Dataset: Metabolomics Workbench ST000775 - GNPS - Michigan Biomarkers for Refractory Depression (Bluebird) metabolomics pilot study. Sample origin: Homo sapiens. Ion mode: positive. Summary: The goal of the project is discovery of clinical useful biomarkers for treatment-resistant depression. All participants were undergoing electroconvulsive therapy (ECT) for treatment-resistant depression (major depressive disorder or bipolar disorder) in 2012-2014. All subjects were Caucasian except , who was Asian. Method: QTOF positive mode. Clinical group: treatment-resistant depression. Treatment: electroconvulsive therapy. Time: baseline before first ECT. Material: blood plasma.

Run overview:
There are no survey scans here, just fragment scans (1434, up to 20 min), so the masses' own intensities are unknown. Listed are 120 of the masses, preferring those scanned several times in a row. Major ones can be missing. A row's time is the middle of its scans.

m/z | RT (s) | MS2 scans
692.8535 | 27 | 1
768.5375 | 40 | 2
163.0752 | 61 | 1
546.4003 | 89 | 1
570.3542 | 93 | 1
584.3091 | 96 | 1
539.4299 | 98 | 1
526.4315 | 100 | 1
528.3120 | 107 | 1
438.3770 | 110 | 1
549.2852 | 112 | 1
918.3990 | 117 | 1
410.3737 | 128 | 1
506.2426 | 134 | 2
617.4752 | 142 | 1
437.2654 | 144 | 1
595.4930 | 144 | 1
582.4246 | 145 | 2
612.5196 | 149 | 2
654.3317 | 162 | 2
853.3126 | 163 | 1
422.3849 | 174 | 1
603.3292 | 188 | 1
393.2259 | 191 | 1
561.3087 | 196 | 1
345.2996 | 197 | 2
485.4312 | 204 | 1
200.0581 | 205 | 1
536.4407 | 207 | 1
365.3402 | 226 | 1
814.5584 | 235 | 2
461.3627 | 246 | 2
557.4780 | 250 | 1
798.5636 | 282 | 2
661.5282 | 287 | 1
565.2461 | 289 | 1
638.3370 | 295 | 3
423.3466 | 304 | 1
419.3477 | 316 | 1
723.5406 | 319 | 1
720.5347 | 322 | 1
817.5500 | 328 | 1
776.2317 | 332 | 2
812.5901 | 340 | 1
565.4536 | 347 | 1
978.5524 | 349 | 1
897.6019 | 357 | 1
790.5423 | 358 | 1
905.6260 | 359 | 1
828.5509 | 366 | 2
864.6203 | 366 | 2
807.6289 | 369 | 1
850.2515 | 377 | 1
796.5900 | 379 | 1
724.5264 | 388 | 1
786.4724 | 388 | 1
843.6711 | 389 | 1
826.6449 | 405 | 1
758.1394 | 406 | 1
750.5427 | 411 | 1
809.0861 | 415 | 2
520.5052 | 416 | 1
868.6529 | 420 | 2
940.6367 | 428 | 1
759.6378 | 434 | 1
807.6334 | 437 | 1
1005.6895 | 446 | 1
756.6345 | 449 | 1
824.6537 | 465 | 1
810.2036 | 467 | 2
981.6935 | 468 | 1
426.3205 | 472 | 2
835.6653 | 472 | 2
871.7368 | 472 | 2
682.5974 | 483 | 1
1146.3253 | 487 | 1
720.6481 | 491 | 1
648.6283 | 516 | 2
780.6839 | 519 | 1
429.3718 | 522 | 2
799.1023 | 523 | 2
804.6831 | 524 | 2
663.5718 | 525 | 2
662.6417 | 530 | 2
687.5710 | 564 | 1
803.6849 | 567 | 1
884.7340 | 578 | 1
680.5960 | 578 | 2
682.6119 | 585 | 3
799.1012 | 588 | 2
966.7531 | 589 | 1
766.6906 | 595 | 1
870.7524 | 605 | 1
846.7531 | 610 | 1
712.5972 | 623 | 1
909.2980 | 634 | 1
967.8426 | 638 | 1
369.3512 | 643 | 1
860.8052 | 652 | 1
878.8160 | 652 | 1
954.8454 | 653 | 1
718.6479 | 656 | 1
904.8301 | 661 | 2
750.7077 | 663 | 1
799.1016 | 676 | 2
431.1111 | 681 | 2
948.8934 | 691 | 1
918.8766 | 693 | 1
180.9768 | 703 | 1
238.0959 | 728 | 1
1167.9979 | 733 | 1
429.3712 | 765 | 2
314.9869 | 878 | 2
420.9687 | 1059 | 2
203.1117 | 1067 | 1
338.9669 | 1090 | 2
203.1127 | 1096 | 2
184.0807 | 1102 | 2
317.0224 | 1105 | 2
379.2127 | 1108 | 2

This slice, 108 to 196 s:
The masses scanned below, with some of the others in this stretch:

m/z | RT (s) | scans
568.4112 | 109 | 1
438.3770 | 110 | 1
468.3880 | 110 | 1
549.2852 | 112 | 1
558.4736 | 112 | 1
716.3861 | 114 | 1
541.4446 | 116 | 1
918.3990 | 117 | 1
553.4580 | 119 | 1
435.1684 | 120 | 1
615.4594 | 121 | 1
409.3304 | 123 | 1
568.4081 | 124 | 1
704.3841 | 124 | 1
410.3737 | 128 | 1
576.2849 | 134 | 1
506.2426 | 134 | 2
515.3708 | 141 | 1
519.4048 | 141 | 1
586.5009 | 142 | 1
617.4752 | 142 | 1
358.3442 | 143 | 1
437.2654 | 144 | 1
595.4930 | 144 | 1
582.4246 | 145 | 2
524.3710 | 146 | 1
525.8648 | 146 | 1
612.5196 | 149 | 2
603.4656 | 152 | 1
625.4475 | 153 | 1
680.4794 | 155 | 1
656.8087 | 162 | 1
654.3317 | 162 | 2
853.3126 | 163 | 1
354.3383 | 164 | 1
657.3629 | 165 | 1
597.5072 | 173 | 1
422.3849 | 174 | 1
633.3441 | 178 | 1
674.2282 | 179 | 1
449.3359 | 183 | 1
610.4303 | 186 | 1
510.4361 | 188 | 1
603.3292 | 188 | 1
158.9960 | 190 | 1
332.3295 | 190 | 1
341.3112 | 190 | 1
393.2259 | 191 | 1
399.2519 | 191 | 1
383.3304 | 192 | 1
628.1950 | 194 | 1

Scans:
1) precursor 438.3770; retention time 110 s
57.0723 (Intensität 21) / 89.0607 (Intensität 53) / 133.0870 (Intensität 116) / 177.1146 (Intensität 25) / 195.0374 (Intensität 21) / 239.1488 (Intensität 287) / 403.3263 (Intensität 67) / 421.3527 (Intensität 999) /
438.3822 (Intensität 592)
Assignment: Ion C23H52NO6+, likely [M+NH4]+ of C23H48O6; structure open. (p = 0.94). Likely class: Organooxygen compounds.
Possible structures for C23H48O6 [M+NH4]+ (probability):
2-[2-[2-[2-(2-tridecoxyethoxy)ethoxy]ethoxy]ethoxy]ethanol, CCCCCCCCCCCCCOCCOCCOCCOCCOCCO, p=46%
something else, p=54%
Fragment ions:
239.1488: C10H23O6+
421.3527: C23H49O6+ (loss of NH3)
438.3822: C23H52NO6+ precursor

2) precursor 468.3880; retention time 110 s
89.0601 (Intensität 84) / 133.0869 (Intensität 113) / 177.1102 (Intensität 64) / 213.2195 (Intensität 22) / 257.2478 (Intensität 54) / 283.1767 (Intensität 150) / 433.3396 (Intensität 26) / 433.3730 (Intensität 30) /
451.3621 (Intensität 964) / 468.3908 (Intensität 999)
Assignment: Ion C24H54NO7+, likely [M+NH4]+ of C24H50O7; structure open. (p = 0.92).
Possible structures for C24H50O7 [M+NH4]+ (probability):
Hexaethylene glycol monododecyl ether, CCCCCCCCCCCCOCCOCCOCCOCCOCCOCCO, p=45%
CCCCCCCCCCC(C)OCCOCCOCCOCCOCCOCCO (in silico), p=4%
CCCCCCCC(CCCC)OCCOCCOCCOCCOCCOCCO, p=3%
something else, p=48%
Fragment ions:
257.2478: C16H33O2+
283.1767: C12H27O7+
451.3621: C24H51O7+ (loss of NH3)
468.3908: C24H54NO7+ precursor

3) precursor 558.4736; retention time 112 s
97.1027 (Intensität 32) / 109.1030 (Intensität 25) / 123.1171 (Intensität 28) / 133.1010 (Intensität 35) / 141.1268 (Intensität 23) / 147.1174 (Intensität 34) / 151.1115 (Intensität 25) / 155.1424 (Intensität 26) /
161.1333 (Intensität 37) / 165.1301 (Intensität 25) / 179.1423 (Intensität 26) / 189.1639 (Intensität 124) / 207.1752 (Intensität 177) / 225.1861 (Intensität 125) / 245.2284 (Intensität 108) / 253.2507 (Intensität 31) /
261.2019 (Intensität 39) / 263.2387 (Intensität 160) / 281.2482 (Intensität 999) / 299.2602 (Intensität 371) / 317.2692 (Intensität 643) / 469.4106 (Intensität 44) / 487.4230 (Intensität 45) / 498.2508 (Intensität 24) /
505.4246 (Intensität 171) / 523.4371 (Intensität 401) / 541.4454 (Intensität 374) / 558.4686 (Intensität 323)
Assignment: Ion formula probably C32H64NO6+. (p = 0.89).
Fragment ions:
189.1639: C14H21+
207.1752: C14H23O+
225.1861: C14H25O2+
245.2284: C18H29+
263.2387: C18H31O+
281.2482: C18H33O2+
299.2602: C18H35O3+
317.2692: C18H37O4+
505.4246: C32H57O4+ (loss of 2 H2O + NH3)
523.4371: C32H59O5+ (loss of H2O + NH3)
541.4454: C32H61O6+ (loss of NH3)
558.4686: C32H64NO6+ precursor

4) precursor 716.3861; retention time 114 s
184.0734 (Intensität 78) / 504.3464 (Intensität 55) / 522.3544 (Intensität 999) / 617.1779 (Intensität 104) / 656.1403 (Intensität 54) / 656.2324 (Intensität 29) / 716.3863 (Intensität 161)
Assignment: Candidate ion formulas, none certain: C35H58NO14+, score 0.13.

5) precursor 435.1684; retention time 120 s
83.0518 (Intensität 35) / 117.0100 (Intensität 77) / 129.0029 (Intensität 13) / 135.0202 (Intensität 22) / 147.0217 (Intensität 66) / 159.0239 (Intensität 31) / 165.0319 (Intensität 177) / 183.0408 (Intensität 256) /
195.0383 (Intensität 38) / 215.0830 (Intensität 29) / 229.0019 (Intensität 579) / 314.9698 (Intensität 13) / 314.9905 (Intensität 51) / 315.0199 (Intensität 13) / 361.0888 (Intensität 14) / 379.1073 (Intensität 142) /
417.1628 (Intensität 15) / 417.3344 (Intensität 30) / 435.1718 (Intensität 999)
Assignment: Ion C19H33O7P2+, likely [M+H]+ of C19H32O7P2; structure open. (p = 0.93). Likely class: Benzene and substituted derivatives.
Possible structures for C19H32O7P2 [M+H]+ (probability):
CC(C)(C)c1ccc(OP2OCC(CO)(COP(O)O)CO2)c(C(C)(C)C)c1 (in silico), p=20%
something else, p=80%
Fragment ions:
147.0217: C5H8O3P+
165.0319: C5H10O4P+
215.0830: C10H16O3P+
229.0019: C5H11O6P2+
379.1073: C15H25O7P2+ (loss of C4H8)
435.1718: C19H33O7P2+ precursor

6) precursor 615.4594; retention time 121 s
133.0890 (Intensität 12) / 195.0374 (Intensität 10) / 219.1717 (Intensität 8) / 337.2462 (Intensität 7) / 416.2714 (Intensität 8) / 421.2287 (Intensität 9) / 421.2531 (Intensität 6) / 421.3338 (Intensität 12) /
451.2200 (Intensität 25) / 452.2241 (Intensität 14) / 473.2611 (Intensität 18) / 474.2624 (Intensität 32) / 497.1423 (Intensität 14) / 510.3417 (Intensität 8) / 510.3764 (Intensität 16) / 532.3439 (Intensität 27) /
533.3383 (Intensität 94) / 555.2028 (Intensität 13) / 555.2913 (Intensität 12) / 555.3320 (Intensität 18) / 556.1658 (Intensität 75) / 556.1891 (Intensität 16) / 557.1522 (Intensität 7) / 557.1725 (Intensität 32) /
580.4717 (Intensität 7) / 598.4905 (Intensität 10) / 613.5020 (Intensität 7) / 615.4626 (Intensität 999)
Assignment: Composition C36H64NaO6+; not identified further. This ion alone may not settle the call.

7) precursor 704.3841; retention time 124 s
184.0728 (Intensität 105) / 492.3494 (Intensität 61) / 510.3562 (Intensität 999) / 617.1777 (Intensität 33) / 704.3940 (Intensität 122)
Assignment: Candidate ion formulas, none certain: C34H58NO14+, score 0.17.

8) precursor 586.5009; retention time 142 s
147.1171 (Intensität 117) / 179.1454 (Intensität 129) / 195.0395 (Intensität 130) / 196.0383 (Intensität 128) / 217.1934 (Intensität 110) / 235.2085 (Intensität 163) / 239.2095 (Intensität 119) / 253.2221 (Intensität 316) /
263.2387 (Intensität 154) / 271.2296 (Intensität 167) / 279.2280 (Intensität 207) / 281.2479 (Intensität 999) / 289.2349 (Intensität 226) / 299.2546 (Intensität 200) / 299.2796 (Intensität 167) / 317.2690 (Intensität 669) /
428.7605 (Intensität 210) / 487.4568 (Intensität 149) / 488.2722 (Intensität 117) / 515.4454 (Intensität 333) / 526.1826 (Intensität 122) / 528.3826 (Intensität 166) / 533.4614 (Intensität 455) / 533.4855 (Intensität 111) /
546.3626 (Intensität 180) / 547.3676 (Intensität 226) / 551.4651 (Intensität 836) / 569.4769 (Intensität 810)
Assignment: Neutral losses: NH3 to 569.4769, H2O + NH3 to 551.4651. Fragments with one fitting formula: 147.1171 C11H15+.

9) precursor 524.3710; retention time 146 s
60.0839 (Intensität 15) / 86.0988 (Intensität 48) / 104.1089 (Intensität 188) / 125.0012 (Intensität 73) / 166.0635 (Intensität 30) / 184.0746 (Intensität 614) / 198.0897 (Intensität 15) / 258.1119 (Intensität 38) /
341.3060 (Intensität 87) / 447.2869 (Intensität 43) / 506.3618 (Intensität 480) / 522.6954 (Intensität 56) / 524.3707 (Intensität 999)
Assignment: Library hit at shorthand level: LPC 18:0 | C26H54NO7P | [M+H]+. Branching and the place of the chain on the backbone are not determined.
Fragment ions:
166.0635: C5H13NO3P+
184.0746: C5H15NO4P+
341.3060: C21H41O3+
447.2869: C23H44O6P+
506.3618: C26H53NO6P+ (loss of H2O)
524.3707: C26H55NO7P+ precursor

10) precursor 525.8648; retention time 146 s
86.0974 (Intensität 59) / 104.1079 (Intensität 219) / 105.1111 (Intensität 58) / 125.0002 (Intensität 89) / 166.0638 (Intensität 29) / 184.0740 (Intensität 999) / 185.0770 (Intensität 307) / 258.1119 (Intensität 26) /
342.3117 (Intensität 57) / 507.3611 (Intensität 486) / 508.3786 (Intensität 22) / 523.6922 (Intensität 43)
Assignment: Fragments with one fitting formula: 104.1079 C5H14NO+, 86.0974 C5H12N+.

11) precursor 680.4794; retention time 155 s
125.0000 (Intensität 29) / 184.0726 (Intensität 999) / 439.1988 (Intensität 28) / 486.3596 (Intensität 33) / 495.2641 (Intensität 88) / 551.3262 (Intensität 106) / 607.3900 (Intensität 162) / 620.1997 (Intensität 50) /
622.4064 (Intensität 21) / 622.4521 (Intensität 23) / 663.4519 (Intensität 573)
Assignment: Ion formula probably C42H67NO4P+. The call may need more than this one scan.

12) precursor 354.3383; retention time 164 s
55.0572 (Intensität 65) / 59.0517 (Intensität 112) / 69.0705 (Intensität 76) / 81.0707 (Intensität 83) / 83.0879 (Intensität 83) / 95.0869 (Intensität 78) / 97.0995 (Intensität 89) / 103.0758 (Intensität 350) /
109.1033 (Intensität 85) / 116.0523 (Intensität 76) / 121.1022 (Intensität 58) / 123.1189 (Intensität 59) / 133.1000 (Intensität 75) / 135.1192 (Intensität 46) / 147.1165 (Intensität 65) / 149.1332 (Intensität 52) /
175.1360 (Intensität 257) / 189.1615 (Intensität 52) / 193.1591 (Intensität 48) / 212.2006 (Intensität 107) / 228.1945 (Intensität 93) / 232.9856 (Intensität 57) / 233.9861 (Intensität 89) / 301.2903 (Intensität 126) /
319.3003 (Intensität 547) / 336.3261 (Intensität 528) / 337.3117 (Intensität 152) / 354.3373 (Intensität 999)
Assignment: Composition C22H44NO2+; not identified further. (p = 1.00).
Fragment ions:
69.0705: C5H9+
81.0707: C6H9+
103.0758: C5H11O2+
121.1022: C9H13+
147.1165: C11H15+
149.1332: C11H17+
193.1591: C13H21O+
212.2006: C13H26NO+
301.2903: C22H37+ (loss of 2 H2O + NH3)
319.3003: C22H39O+ (loss of H2O + NH3)
336.3261: C22H42NO+ (loss of H2O)
337.3117: C22H41O2+ (loss of NH3)
354.3373: C22H44NO2+ precursor

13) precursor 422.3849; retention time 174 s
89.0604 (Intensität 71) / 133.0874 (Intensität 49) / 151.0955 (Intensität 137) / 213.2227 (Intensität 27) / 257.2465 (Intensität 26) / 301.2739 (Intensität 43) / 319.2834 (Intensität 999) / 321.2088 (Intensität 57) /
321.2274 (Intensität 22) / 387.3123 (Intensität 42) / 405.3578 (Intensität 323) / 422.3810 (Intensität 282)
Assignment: Ion C23H52NO5+, likely [M+NH4]+ of C23H48O5; structure open. (p = 0.97). Likely class: Organooxygen compounds.
Fragment ions:
319.2834: C18H39O4+
405.3578: C23H49O5+ (loss of NH3)
422.3810: C23H52NO5+ precursor

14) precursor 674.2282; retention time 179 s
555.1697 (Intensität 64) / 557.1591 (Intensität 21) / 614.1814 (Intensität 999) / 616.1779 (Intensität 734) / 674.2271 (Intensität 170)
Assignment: No annotation.

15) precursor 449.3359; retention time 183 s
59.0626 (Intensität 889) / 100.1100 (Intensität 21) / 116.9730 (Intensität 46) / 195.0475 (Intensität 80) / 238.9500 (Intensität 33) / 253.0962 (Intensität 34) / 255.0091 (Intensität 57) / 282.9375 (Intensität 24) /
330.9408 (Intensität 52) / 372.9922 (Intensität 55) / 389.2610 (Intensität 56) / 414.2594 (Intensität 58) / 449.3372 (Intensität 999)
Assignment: Composition C26H45N2O4+; not identified further. This ion alone may not settle the call.

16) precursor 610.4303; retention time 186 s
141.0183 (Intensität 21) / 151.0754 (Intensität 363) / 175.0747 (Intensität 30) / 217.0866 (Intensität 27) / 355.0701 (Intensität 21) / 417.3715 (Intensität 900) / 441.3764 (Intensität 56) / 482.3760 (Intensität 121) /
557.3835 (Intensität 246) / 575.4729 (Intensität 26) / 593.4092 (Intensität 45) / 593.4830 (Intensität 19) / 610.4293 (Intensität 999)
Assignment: Ion C34H60NO8+, likely [M+NH4]+ of C34H56O8; structure open. (p = 1.00). Likely class: Prenol lipids.
Possible structures for C34H56O8 [M+NH4]+ (probability):
Cc1c(OC2OC(C(=O)O)C(O)C(O)C2O)cc2c(c1C)OC(C)(CCCC(C)CCCC(C)CCCC(C)C)CC2 (in silico), p=19%
something else, p=81%
Fragment ions:
151.0754: C9H11O2+
417.3715: C28H49O2+
441.3764: C30H49O2+
482.3760: C32H50O3+•
557.3835: C34H53O6+ (loss of 2 H2O + NH3)
593.4092: C34H57O8+ (loss of NH3)
610.4293: C34H60NO8+ precursor

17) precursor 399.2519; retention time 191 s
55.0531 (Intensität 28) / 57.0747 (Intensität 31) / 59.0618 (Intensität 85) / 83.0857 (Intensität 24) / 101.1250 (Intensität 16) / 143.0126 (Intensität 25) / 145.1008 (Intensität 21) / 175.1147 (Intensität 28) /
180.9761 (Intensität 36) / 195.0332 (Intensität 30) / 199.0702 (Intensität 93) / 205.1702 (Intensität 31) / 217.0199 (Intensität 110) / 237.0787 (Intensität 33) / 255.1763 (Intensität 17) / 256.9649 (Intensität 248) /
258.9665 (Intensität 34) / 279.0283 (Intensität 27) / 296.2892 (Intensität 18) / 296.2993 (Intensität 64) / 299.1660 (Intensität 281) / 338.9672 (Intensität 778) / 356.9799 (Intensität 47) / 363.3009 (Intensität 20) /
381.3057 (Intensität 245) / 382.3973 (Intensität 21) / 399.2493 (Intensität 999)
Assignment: Ion formula probably C18H40O7P+.

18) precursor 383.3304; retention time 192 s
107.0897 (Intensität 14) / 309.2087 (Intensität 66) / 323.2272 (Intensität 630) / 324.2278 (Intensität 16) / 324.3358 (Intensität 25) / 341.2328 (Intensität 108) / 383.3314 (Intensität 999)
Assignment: Ion formula probably C27H43O+. The call may need more than this one scan.

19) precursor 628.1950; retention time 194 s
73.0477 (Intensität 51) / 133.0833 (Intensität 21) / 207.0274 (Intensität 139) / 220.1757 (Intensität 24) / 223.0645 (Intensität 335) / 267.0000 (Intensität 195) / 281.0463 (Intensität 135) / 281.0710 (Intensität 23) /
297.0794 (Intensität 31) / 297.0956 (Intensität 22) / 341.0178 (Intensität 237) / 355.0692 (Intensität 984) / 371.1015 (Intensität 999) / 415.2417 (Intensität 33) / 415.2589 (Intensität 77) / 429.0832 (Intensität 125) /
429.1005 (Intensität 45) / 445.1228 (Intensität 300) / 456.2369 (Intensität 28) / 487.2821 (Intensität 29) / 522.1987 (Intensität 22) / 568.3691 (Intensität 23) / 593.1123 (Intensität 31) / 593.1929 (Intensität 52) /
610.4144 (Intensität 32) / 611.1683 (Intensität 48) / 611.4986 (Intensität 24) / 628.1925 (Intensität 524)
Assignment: Reads as siloxane background ion. (p = 0.95)

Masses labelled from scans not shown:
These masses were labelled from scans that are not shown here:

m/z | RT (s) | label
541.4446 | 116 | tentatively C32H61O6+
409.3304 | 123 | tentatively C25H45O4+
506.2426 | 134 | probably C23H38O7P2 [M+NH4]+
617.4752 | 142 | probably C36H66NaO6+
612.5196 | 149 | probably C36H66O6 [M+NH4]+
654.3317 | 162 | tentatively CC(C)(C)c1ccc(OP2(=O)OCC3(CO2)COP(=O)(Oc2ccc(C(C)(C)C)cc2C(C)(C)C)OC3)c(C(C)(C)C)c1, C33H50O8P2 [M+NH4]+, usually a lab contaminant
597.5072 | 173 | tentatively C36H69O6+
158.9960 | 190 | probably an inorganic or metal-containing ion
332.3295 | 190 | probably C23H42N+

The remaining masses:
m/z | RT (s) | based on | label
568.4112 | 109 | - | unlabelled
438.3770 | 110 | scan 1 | probably C23H48O6 [M+NH4]+
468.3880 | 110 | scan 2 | probably C24H50O7 [M+NH4]+
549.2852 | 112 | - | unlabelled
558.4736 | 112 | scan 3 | tentatively C32H64NO6+
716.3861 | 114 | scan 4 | unlabelled
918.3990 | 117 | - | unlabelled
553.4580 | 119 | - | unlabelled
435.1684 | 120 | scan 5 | probably C19H32O7P2 [M+H]+
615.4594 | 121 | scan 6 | probably C36H64NaO6+
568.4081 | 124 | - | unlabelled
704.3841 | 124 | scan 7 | unlabelled
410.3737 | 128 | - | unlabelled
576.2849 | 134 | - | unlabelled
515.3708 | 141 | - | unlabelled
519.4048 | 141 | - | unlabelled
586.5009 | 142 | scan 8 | unlabelled
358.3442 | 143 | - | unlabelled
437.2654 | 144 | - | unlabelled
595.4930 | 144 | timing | probably [M+H]+ of the molecule that gives 612.5196 (C36H66O6)
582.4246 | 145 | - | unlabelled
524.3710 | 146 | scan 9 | putatively LPC 18:0, C26H54NO7P [M+H]+
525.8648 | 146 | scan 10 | unlabelled
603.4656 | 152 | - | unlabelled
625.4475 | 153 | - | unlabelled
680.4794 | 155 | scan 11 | tentatively C42H67NO4P+
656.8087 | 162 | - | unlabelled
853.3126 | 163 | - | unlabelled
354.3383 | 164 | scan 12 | C22H44NO2+
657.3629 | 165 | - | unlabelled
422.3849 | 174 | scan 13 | probably C23H48O5 [M+NH4]+
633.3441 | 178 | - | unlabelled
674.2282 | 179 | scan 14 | unlabelled
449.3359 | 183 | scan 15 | probably C26H45N2O4+
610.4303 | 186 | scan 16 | probably C34H56O8 [M+NH4]+
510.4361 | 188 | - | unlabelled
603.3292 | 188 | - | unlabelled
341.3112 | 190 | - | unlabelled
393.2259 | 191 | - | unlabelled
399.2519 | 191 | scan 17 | tentatively C18H40O7P+
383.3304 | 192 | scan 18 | tentatively C27H43O+
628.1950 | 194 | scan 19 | probably a siloxane background ion

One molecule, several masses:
- At 149 s, 2 masses probably come from one molecule, C36H66O6: 612.5196 [M+NH4]+ and 595.4930 [M+H]+.